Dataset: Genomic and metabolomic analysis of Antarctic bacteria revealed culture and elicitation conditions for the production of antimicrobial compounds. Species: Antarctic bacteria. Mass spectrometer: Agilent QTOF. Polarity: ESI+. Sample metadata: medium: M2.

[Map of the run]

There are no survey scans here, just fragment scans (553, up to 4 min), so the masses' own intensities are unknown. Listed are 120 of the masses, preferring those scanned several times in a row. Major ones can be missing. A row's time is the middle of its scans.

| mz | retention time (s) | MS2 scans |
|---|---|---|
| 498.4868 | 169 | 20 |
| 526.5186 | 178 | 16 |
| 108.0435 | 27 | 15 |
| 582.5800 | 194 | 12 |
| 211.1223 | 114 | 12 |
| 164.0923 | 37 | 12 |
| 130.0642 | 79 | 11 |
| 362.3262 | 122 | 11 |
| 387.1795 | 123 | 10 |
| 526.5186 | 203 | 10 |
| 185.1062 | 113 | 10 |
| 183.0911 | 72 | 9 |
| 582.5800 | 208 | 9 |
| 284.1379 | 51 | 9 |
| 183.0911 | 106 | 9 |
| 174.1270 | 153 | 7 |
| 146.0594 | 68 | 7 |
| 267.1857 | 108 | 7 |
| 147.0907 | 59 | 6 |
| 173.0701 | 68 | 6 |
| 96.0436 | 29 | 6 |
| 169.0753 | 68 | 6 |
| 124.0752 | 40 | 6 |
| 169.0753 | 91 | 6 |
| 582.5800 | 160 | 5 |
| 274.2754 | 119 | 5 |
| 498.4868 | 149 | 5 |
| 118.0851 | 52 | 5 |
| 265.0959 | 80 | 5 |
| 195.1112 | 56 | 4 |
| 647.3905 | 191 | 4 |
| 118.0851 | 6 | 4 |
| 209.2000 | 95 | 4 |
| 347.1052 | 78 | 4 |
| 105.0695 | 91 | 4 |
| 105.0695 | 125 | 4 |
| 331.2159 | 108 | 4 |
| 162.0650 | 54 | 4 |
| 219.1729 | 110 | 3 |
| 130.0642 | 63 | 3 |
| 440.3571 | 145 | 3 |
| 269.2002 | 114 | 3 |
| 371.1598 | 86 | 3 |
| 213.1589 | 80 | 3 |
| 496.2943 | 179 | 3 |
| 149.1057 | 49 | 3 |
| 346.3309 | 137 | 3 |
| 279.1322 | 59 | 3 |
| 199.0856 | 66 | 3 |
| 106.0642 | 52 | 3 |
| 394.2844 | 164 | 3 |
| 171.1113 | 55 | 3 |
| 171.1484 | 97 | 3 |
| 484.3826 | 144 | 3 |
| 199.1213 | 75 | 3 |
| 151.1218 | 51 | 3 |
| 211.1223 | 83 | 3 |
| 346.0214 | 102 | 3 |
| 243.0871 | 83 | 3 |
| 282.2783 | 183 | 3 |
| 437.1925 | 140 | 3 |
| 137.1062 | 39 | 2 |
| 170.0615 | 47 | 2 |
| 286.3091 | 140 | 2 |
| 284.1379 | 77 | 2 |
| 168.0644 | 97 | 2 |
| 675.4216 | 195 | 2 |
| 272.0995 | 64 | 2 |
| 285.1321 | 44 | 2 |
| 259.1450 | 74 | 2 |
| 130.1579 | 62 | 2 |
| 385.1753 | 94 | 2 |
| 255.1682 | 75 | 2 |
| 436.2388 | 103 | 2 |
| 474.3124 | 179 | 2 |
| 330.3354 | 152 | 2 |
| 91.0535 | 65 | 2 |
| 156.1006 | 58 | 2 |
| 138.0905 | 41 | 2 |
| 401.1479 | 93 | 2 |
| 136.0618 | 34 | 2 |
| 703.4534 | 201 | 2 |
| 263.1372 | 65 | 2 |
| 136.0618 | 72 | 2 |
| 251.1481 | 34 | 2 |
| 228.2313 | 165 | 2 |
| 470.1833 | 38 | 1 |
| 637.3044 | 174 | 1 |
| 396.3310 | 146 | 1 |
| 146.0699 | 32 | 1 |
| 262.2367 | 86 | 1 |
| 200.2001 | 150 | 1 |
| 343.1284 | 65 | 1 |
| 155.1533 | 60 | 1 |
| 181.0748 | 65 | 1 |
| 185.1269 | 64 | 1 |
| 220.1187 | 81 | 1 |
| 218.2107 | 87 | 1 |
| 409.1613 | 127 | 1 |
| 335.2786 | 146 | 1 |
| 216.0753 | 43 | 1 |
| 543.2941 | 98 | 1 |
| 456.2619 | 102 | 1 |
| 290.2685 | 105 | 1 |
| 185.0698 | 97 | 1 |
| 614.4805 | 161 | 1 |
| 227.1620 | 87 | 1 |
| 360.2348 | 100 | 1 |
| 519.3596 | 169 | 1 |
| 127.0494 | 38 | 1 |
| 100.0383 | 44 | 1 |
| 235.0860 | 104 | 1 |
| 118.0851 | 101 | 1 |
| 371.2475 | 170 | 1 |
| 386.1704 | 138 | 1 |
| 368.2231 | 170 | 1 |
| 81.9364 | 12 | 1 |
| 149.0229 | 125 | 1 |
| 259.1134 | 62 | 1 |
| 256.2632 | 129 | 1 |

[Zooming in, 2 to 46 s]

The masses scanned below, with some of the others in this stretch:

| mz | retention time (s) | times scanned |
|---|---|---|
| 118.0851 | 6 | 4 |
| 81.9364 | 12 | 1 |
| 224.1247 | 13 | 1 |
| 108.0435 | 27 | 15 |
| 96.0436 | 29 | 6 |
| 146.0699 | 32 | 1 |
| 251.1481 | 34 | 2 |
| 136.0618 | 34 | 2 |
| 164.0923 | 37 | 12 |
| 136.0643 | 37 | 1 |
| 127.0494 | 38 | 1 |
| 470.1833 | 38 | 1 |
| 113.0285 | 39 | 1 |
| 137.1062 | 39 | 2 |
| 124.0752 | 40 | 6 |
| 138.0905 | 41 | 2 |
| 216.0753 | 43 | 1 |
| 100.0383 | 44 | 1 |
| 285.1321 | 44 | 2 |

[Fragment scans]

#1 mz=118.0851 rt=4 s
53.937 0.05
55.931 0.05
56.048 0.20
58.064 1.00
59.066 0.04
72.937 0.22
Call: Composition C5H12NO2+; not identified further. Estimated probability 0.92.
Peak formulas, by exact mass: 56.048 C3H6N+ (loss of C2H6O2) | 58.064 C3H8N+ (loss of C2H4O2)

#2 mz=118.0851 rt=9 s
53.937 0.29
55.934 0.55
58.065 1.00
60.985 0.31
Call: Ion formula probably C5H12NO2+. Some main peaks are unassigned, so the spectrum may be mixed.

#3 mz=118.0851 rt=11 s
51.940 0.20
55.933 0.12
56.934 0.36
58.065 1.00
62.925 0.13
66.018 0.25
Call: Ion formula probably C5H12NO2+. Some main peaks are unassigned, so the spectrum may be mixed.

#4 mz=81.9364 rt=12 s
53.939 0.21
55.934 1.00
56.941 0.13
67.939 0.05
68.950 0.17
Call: Likely inorganic or metal-containing ion. Estimated probability 0.80.

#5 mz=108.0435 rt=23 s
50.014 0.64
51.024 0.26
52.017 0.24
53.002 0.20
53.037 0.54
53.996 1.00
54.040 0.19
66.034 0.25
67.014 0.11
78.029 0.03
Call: Composition C6H6NO+; not identified further. Estimated probability 0.94.
Peak formulas, by exact mass: 51.024 C4H3+ (loss of C2H3NO) | 52.017 C3H2N+ (loss of C3H4O) | 53.002 C3HO+ (loss of C3H5N) | 53.037 C4H5+ (loss of C2HNO) | 53.996 C2NO+ (loss of C4H6) | 66.034 C4H4N+ (loss of C2H2O)

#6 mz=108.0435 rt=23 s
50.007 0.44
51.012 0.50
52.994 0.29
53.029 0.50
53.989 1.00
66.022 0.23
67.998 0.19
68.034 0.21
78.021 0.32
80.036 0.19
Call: Composition C6H6NO+; not identified further. This scan alone may not settle the call. Some main peaks are unassigned, so the spectrum may be mixed.

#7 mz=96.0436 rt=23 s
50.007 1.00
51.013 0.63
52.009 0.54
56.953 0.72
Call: Ion formula probably C5H6NO+. This scan alone may not settle the call. Some main peaks are unassigned, so the spectrum may be mixed.

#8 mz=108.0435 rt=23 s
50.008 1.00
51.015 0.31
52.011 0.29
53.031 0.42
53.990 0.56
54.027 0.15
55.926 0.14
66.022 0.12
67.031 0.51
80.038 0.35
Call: Ion formula probably C6H6NO+. This scan alone may not settle the call. Some main peaks are unassigned, so the spectrum may be mixed.

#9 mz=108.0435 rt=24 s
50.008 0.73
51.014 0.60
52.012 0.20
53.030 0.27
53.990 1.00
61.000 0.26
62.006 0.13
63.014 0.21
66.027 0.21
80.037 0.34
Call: Ion formula probably C6H6NO+. This scan alone may not settle the call. Some main peaks are unassigned, so the spectrum may be mixed.

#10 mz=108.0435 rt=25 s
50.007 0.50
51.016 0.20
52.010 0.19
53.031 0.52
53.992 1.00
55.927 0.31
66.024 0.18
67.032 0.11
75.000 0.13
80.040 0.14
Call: Composition C6H6NO+; not identified further. This scan alone may not settle the call. Some main peaks are unassigned, so the spectrum may be mixed.

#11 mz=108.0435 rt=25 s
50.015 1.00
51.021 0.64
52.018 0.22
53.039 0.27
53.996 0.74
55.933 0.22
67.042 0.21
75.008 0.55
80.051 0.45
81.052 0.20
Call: Likely formula C6H5NO ([M+H]+, ion C6H6NO+). Estimated probability 0.93.
Peak formulas, by exact mass: 51.021 C4H3+ (loss of C2H3NO) | 53.039 C4H5+ (loss of C2HNO) | 53.996 C2NO+ (loss of C4H6)
Ranked candidates for C6H5NO [M+H]+: 5-methylidenepyridin-2-one, C=C1C=CC(=O)N=C1 (0.06) | 3-methylidenepyridin-2-one, C=C1C=CC=NC1=O (0.05) | something else (0.89)

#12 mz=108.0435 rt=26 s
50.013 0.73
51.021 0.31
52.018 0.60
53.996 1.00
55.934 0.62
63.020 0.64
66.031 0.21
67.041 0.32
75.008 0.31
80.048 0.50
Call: Likely formula C6H5NO ([M+H]+, ion C6H6NO+). This scan alone may not settle the call. Estimated probability 0.88.
Peak formulas, by exact mass: 52.018 C3H2N+ (loss of C3H4O) | 53.996 C2NO+ (loss of C4H6) | 80.048 C5H6N+ (loss of CO)

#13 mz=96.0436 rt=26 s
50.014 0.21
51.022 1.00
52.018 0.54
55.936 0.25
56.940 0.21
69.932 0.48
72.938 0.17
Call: Likely formula C5H5NO ([M+H]+, ion C5H6NO+). Estimated probability 0.87.
Peak formulas, by exact mass: 51.022 C4H3+ (loss of CH3NO) | 52.018 C3H2N+ (loss of C2H4O)
Ranked candidates for C5H5NO [M+H]+: 2-Pyridone, O=c1cccc[nH]1 (0.19) | pyran-4-imine, N=c1ccocc1 (0.03) | something else (0.78)

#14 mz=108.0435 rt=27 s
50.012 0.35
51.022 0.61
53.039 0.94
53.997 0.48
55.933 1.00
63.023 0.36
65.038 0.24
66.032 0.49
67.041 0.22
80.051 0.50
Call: Likely formula C6H5NO ([M+H]+, ion C6H6NO+). Estimated probability 0.88.
Peak formulas, by exact mass: 51.022 C4H3+ (loss of C2H3NO) | 53.039 C4H5+ (loss of C2HNO) | 53.997 C2NO+ (loss of C4H6) | 63.023 C5H3+ (loss of CH3NO) | 65.038 C5H5+ (loss of HNCO) | 66.032 C4H4N+ (loss of C2H2O)

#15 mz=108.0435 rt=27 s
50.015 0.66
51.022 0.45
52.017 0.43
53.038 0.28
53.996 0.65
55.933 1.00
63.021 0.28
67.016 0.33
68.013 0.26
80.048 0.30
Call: Composition C6H6NO+; not identified further. Estimated probability 0.94.
Peak formulas, by exact mass: 51.022 C4H3+ (loss of C2H3NO) | 52.017 C3H2N+ (loss of C3H4O) | 53.038 C4H5+ (loss of C2HNO) | 53.996 C2NO+ (loss of C4H6) | 63.021 C5H3+ (loss of CH3NO) | 68.013 C3H2NO+ (loss of C3H4) | 80.048 C5H6N+ (loss of CO)

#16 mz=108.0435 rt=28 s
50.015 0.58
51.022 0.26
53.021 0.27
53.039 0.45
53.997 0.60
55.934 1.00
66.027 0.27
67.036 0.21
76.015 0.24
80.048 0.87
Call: Likely formula C6H5NO ([M+H]+, ion C6H6NO+). Estimated probability 0.87.
Peak formulas, by exact mass: 51.022 C4H3+ (loss of C2H3NO) | 53.039 C4H5+ (loss of C2HNO) | 53.997 C2NO+ (loss of C4H6) | 80.048 C5H6N+ (loss of CO)

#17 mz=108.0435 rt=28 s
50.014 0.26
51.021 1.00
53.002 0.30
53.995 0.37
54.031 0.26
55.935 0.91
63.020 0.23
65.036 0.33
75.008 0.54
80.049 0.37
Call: Composition C6H6NO+; not identified further. This scan alone may not settle the call. Some main peaks are unassigned, so the spectrum may be mixed.

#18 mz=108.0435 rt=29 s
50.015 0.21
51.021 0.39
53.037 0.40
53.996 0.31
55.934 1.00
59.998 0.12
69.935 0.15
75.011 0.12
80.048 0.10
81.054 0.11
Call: Composition C6H6NO+; not identified further. This scan alone may not settle the call. Some main peaks are unassigned, so the spectrum may be mixed.

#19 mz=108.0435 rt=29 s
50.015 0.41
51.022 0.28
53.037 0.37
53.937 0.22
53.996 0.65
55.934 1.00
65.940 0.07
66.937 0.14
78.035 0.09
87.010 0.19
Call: Likely formula C6H5NO ([M+H]+, ion C6H6NO+). Some main peaks are unassigned, so the spectrum may be mixed.

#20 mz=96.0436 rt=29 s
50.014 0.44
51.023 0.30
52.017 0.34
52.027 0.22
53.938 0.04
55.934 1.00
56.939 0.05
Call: Ion formula probably C5H6NO+. Some main peaks are unassigned, so the spectrum may be mixed.

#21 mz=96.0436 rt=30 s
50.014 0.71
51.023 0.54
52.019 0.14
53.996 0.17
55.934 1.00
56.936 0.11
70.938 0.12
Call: Ion formula probably C5H6NO+. Estimated probability 0.65.
Peak formulas, by exact mass: 51.023 C4H3+ (loss of CH3NO) | 53.996 C2NO+ (loss of C3H6)
Ranked candidates for C5H5NO [M+H]+: 3-hydroxypyridine, Oc1cccnc1 (0.28) | something else (0.72)

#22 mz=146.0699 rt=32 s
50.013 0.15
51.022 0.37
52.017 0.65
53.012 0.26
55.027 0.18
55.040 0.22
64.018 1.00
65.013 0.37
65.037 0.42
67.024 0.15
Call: Ion formula probably C8H8N3+. Estimated probability 0.61.
Peak formulas, by exact mass: 51.022 C4H3+ (loss of C4H5N3) | 52.017 C3H2N+ (loss of C5H6N2) | 53.012 C2HN2+ (loss of C6H7N) | 55.027 C2H3N2+ (loss of C6H5N) | 64.018 C4H2N+ (loss of C4H6N2) | 65.013 C3HN2+ (loss of C5H7N) | 65.037 C5H5+ (loss of C3H3N3)
Ranked candidates for C8H7N3 [M+H]+: 1-phenyl-1H-1,2,4-triazole, c1ccc(-n2cncn2)cc1 (0.11) | 4-ethylidenebenzotriazole, CC=c1cccc2c1=NN=N2 (0.04) | 6-Quinoxalinamine, Nc1ccc2nccnc2c1 (0.03) | something else (0.82)

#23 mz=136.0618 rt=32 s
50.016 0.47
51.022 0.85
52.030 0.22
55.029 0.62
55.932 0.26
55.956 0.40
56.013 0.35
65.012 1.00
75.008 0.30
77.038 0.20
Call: Composition C5H6N5+; not identified further. Estimated probability 0.92.
Peak formulas, by exact mass: 55.029 C2H3N2+ (loss of C3H3N3) | 65.012 C3HN2+ (loss of C2H5N3)

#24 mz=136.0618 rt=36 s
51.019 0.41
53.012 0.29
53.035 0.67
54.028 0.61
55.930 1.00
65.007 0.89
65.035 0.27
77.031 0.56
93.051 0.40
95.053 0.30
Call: Composition C5H6N5+; not identified further. This scan alone may not settle the call. Some main peaks are unassigned, so the spectrum may be mixed.

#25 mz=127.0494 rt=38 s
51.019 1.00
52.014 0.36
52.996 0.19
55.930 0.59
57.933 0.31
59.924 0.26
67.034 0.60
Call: Likely formula C5H6N2O2 ([M+H]+, ion C5H7N2O2+). Some main peaks are unassigned, so the spectrum may be mixed.

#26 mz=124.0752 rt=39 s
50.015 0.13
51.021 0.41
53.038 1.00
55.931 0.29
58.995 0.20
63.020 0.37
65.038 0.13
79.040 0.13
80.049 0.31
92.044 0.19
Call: Likely formula C7H9NO ([M+H]+, ion C7H10NO+). Estimated probability 0.90.
Peak formulas, by exact mass: 51.021 C4H3+ (loss of C3H7NO) | 53.038 C4H5+ (loss of C3H5NO) | 65.038 C5H5+ (loss of C2H5NO) | 80.049 C5H6N+ (loss of C2H4O)

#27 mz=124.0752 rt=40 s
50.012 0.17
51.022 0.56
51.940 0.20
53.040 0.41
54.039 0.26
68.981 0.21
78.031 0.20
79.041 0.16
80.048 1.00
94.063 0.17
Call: Likely formula C7H9NO ([M+H]+, ion C7H10NO+). Estimated probability 0.88.
Peak formulas, by exact mass: 51.022 C4H3+ (loss of C3H7NO) | 53.040 C4H5+ (loss of C3H5NO) | 80.048 C5H6N+ (loss of C2H4O)
Ranked candidates for C7H10NO [M]+: 2-pyridin-1-ium-1-ylethanol, OCC[n+]1ccccc1 (0.17) | something else (0.83)

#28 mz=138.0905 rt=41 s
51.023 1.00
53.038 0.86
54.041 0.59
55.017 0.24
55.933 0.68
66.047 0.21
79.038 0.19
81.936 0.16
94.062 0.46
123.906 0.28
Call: Ion formula probably C8H12NO+. Some main peaks are unassigned, so the spectrum may be mixed.

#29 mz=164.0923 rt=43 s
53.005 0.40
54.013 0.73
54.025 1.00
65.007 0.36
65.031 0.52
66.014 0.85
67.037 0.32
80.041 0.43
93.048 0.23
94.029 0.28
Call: Ion formula probably C7H10N5+. This scan alone may not settle the call. Some main peaks are unassigned, so the spectrum may be mixed.

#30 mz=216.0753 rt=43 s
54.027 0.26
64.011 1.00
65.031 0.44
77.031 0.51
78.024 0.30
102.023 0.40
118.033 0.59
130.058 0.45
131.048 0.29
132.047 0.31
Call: Ion formula probably C11H10N3O2+. This scan alone may not settle the call. Some main peaks are unassigned, so the spectrum may be mixed.

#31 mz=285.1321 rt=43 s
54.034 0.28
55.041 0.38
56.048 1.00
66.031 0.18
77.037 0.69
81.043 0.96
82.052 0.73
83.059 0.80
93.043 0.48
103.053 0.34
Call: Losses from the precursor: C8H13NO5 to 82.052. By mass alone: 56.048 C3H6N+, 54.034 C3H4N+.

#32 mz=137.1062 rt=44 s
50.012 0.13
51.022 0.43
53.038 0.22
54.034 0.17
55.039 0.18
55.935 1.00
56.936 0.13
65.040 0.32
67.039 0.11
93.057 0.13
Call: Composition C8H13N2+; not identified further. This scan alone may not settle the call. Some main peaks are unassigned, so the spectrum may be mixed.

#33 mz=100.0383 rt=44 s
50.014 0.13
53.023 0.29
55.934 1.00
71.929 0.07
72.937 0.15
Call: Composition C4H6NO2+; not identified further. This scan alone may not settle the call. Some main peaks are unassigned, so the spectrum may be mixed.

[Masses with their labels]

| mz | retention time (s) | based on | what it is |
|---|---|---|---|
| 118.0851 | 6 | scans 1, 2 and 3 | C5H12NO2+ |
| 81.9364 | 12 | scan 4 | probably an inorganic or metal-containing ion |
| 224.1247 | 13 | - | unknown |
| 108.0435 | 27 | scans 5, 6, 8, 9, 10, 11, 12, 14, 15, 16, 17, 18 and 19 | probably C6H5NO [M+H]+ |
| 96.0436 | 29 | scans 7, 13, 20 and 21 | probably C5H5NO [M+H]+ |
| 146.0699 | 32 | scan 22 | tentatively C8H8N3+ |
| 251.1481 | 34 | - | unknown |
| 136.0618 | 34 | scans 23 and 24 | C5H6N5+ |
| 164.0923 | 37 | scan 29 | tentatively C7H10N5+ (the spectrum may be mixed) |
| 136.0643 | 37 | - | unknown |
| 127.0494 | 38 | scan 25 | probably C5H6N2O2 [M+H]+ (the spectrum may be mixed) |
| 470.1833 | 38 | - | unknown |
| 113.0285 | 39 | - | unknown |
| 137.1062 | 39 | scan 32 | probably C8H13N2+ (the spectrum may be mixed) |
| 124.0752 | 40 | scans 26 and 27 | probably C7H9NO [M+H]+ |
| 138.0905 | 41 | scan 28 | tentatively C8H12NO+ (the spectrum may be mixed) |
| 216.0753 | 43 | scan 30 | tentatively C11H10N3O2+ (the spectrum may be mixed) |
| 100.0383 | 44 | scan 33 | probably C4H6NO2+ (the spectrum may be mixed) |
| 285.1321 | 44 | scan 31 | unknown |